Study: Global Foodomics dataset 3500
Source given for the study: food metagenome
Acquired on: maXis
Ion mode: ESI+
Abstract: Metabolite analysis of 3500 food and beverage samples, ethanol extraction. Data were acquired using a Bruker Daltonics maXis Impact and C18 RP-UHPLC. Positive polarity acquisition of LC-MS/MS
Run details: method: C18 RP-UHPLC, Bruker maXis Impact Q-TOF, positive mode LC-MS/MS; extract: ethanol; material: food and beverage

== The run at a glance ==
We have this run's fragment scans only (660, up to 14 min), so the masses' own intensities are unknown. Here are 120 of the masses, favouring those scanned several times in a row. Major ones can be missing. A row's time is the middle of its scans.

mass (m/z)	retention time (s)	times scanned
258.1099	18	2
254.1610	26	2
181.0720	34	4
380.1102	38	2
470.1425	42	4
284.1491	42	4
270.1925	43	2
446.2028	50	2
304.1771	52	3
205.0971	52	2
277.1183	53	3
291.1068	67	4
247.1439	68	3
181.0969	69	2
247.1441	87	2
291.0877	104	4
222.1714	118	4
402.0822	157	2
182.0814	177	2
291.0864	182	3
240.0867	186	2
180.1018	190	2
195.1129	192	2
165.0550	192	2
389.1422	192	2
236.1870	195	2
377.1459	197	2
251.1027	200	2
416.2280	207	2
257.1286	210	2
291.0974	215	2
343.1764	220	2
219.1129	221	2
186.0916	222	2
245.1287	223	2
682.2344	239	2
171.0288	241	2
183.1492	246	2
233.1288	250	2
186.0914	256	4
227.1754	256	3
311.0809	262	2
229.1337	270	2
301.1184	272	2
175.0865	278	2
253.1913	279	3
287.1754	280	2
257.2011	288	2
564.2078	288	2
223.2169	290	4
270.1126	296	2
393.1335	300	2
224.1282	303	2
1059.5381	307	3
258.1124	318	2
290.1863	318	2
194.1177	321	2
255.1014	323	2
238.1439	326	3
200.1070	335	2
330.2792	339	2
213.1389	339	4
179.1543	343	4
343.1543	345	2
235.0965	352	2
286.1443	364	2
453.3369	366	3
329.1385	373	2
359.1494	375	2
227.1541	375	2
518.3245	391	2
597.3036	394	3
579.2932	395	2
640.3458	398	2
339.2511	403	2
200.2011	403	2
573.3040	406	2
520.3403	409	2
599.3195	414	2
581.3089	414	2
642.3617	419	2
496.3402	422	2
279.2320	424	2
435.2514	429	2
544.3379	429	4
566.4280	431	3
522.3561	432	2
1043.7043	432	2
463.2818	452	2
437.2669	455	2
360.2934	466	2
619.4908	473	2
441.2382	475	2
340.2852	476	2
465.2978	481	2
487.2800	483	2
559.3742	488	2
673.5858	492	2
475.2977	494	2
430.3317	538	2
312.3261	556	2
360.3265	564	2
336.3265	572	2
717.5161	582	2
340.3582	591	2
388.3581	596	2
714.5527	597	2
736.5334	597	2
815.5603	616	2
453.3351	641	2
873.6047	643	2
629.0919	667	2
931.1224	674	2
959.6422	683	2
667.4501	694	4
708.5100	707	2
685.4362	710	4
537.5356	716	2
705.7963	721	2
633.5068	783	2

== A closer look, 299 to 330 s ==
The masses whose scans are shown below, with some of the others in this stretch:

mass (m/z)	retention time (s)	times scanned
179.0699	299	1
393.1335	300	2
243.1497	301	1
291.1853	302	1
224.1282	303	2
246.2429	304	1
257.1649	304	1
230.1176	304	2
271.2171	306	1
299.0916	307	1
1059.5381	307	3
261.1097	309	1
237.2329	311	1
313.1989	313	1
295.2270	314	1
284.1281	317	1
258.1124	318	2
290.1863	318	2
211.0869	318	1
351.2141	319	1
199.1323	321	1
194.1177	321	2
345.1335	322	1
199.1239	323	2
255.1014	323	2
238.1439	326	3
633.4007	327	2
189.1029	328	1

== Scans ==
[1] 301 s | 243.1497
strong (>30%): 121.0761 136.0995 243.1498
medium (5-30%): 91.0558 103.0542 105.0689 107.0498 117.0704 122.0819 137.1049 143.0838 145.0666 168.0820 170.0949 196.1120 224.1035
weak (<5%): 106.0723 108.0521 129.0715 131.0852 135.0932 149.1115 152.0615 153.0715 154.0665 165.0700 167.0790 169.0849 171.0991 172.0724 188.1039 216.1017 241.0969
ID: Ranked ion formulas (unconfirmed): C15H19N2O+ 0.60. If right, neutral C15H18N2O, [M+H]+. Under C15H19N2O+: assigned product ions: 196.1120 C14H14N+, 168.0820 C12H10N+, 131.0852 C10H11+, 121.0761 C7H9N2+, 117.0704 C9H9+, 107.0498 C7H7O+, 103.0542 C8H7+.

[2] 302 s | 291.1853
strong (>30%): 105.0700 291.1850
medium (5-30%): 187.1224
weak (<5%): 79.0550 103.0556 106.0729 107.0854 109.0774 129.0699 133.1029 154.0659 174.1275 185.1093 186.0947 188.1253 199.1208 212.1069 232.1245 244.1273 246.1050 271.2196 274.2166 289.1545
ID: The ion is C20H23N2+. This scan alone may not settle the call.
Structure candidates for C20H22N2 [M+H]+, most likely first:
  4-phenyl-1-(2-phenylethyl)piperidine-4-carbonitrile, N#CC1(c2ccccc2)CCN(CCc2ccccc2)CC1 (0.15)
  not listed (0.85)
Assigned peaks:
  291.1850 C20H23N2+ (precursor)
  187.1224 C12H15N2+
  105.0700 C8H9+
  79.0550 C6H7+

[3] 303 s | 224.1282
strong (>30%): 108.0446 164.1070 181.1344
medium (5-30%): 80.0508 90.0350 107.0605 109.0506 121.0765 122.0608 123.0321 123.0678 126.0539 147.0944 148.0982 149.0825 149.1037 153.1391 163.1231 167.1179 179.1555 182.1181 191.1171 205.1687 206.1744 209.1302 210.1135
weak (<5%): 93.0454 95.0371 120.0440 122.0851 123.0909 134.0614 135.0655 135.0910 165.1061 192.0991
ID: Ion formula probably C12H18NO3+. This ion alone may not settle the call.
Assigned peaks:
  210.1135 C11H16NO3+
  182.1181 C10H16NO2+
  164.1070 C10H14NO+

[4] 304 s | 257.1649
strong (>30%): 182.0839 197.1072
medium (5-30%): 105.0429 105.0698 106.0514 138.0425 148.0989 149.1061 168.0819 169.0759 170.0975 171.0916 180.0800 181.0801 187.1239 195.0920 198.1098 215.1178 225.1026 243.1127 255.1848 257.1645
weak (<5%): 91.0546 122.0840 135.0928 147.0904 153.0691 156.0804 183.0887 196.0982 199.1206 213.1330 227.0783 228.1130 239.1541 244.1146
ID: Likely formula C16H20N2O ([M+H]+, ion C16H21N2O+).
Structure candidates for C16H20N2O [M+H]+, most likely first:
  1-propoxy-1,2,3,4-tetrahydroacridin-9-amine, CCCOC1CCCc2nc3ccccc3c(N)c21 (0.08)
  9-(propylamino)-1,2,3,4-tetrahydroacridin-1-ol, CCCNc1c2c(nc3ccccc13)CCCC2O (0.04)
  not listed (0.88)
Assigned peaks:
  257.1645 C16H21N2O+ (precursor)
  215.1178 C13H15N2O+
  197.1072 C13H13N2+
  195.0920 C13H11N2+
  187.1239 C12H15N2+
  182.0839 C12H10N2+•
  171.0916 C11H11N2+
  170.0975 C12H12N+
  169.0759 C11H9N2+
  168.0819 C12H10N+
  105.0698 C8H9+

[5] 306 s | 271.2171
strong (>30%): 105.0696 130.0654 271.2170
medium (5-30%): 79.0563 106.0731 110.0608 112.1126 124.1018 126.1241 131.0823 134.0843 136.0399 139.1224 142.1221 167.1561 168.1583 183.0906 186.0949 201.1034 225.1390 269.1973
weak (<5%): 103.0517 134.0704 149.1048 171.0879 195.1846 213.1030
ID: Ion formula probably C18H27N2+.
Assigned peaks:
  271.2170 C18H27N2+ (precursor)
  139.1224 C8H15N2+
  130.0654 C9H8N+
  112.1126 C7H14N+
  105.0696 C8H9+

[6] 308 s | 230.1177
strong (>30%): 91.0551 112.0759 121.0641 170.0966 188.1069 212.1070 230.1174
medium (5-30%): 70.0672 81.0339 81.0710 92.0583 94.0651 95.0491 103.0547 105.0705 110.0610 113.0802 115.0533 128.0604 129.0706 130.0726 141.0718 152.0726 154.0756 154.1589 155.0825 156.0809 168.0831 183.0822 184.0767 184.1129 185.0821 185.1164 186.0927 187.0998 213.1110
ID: Likely formula C14H15NO2 ([M+H]+, ion C14H16NO2+).
Structure candidates for C14H15NO2 [M+H]+, most likely first:
  O=C(Cc1ccccc1)N1OC2C=CC1CC2 (0.25)
  OC12Oc3ccccc3C=C1N1CCC2CC1 (0.14)
  not listed (0.61)
Assigned peaks:
  230.1174 C14H16NO2+ (precursor)
  212.1070 C14H14NO+
  188.1069 C12H14NO+
  187.0998 C12H13NO+•
  184.1129 C13H14N+
  184.0767 C12H10NO+
  170.0966 C12H12N+
  156.0809 C11H10N+
  129.0706 C10H9+
  121.0641 C8H9O+
  112.0759 C6H10NO+
  110.0610 C6H8NO+
  105.0705 C8H9+
  103.0547 C8H7+
  95.0491 C6H7O+
  94.0651 C6H8N+
  91.0551 C7H7+
  81.0710 C6H9+
  81.0339 C5H5O+

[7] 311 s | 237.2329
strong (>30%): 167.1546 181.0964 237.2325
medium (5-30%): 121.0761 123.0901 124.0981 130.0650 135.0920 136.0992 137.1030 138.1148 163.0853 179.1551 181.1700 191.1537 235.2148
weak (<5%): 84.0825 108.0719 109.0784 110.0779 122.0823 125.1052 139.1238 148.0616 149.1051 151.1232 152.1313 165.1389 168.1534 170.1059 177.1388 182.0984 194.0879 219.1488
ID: By mass alone: 167.1546 C10H19N2+, 165.1389 C10H17N2+.

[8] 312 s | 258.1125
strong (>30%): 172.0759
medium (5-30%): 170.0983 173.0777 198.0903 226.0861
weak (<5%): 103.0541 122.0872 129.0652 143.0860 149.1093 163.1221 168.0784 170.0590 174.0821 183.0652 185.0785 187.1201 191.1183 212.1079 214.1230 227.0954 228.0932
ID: Likely formula C15H15NO3 ([M+H]+, ion C15H16NO3+). This scan alone may not settle the call.
Assigned peaks:
  226.0861 C14H12NO2+
  172.0759 C11H10NO+

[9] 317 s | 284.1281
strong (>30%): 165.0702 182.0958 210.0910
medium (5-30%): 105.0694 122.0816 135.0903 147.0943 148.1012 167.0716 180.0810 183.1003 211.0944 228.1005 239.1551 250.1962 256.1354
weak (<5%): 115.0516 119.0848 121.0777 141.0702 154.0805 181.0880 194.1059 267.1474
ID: Ion formula probably C17H18NO3+. This ion alone may not settle the call.
Assigned peaks:
  210.0910 C14H12NO+
  182.0958 C13H12N+
  180.0810 C13H10N+
  165.0702 C13H9+
  119.0848 C9H11+
  105.0694 C8H9+

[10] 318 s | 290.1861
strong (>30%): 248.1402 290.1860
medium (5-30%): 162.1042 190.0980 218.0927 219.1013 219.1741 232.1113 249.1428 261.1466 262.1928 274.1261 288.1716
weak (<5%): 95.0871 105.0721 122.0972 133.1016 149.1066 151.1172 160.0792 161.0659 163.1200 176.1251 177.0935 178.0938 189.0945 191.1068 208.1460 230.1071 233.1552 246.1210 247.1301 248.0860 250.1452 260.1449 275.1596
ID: Losses from the precursor: C3H6 to 248.1402. Ranked ion formulas (unconfirmed): C16H24N3O2+ 0.47.

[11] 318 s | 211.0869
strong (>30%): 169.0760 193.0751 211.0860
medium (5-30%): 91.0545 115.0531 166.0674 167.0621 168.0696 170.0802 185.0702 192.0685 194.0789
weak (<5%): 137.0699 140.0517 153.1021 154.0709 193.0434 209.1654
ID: Putatively 1-acetyl beta carboline (C13H10N2O, [M+H]+): CC(=O)c1nccc2c1[nH]c1ccccc12.
Assigned peaks:
  211.0860 C13H11N2O+ (precursor)
  185.0702 C11H9N2O+
  169.0760 C11H9N2+

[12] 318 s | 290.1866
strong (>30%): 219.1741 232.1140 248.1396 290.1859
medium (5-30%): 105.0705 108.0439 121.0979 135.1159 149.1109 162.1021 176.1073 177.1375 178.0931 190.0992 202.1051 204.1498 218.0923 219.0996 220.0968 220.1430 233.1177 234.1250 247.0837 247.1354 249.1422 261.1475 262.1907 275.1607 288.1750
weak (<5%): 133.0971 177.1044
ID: Ion formula probably C16H24N3O2+.
Assigned peaks:
  290.1859 C16H24N3O2+ (precursor)
  261.1475 C14H19N3O2+•
  248.1396 C13H18N3O2+
  234.1250 C12H16N3O2+
  219.1741 C15H23O+
  219.0996 C11H13N3O2+•
  218.0923 C11H12N3O2+
  204.1498 C12H18N3+
  176.1073 C11H14NO+
  162.1021 C9H12N3+
  133.0971 C5H13N2O2+
  121.0979 C4H13N2O2+
  108.0439 C6H6NO+
  105.0705 C8H9+

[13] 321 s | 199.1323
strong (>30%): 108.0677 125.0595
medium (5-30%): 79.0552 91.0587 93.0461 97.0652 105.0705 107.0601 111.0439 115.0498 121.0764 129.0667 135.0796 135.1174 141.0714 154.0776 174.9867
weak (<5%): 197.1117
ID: The ion is C11H19O3+. This scan alone may not settle the call.

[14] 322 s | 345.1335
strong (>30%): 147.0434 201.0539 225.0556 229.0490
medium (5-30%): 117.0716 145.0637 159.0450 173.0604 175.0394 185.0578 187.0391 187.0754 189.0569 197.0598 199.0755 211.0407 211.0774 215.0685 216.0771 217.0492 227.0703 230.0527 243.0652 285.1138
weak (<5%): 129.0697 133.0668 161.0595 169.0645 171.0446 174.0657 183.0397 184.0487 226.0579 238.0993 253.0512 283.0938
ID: Likely formula C19H20O6 ([M+H]+, ion C19H21O6+).
Assigned peaks:
  243.0652 C14H11O4+
  229.0490 C13H9O4+
  227.0703 C14H11O3+
  225.0556 C14H9O3+
  217.0492 C12H9O4+
  201.0539 C12H9O3+
  199.0755 C13H11O2+
  197.0598 C13H9O2+
  187.0754 C12H11O2+
  187.0391 C11H7O3+
  175.0394 C10H7O3+
  173.0604 C11H9O2+
  169.0645 C12H9O+
  161.0595 C10H9O2+
  159.0450 C10H7O2+
  147.0434 C9H7O2+

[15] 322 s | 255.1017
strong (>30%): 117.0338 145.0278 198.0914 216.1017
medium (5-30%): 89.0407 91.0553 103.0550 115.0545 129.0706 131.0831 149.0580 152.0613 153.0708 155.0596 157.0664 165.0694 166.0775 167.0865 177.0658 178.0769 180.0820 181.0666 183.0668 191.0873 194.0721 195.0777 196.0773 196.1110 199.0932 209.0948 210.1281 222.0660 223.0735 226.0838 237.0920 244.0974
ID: Losses from the precursor: H2O to 237.0920. By mass alone: 129.0706 C10H9+, 115.0545 C9H7+.

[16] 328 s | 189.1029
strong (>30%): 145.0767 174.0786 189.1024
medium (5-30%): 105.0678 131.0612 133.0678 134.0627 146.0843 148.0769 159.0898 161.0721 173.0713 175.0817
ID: Ion formula probably C11H13N2O+.
Assigned peaks:
  189.1024 C11H13N2O+ (precursor)
  174.0786 C10H10N2O+•
  173.0713 C10H9N2O+
  161.0721 C9H9N2O+
  148.0769 C9H10NO+
  146.0843 C9H10N2+•
  145.0767 C9H9N2+
  131.0612 C8H7N2+

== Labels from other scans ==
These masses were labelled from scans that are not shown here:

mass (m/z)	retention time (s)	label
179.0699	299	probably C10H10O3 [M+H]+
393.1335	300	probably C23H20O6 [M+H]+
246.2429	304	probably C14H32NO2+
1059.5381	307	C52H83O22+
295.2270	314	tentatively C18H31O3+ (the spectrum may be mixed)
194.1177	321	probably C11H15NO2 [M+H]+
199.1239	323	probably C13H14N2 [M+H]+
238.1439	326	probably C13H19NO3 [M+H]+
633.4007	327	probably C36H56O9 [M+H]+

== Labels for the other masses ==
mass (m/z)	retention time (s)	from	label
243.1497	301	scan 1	unknown
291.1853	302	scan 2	probably C20H23N2+
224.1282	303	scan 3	tentatively C12H18NO3+
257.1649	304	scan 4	probably C16H20N2O [M+H]+
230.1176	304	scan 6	probably C14H15NO2 [M+H]+
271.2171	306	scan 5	tentatively C18H27N2+
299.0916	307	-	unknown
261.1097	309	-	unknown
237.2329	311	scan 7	unknown
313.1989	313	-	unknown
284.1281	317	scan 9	tentatively C17H18NO3+
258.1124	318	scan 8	probably C15H15NO3 [M+H]+
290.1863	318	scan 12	tentatively C16H24N3O2+
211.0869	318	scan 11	putatively 1-acetyl beta carboline, C13H10N2O [M+H]+
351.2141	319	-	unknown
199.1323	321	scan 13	probably C11H19O3+
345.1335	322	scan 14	probably C19H20O6 [M+H]+
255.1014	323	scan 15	unknown
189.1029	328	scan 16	tentatively C11H13N2O+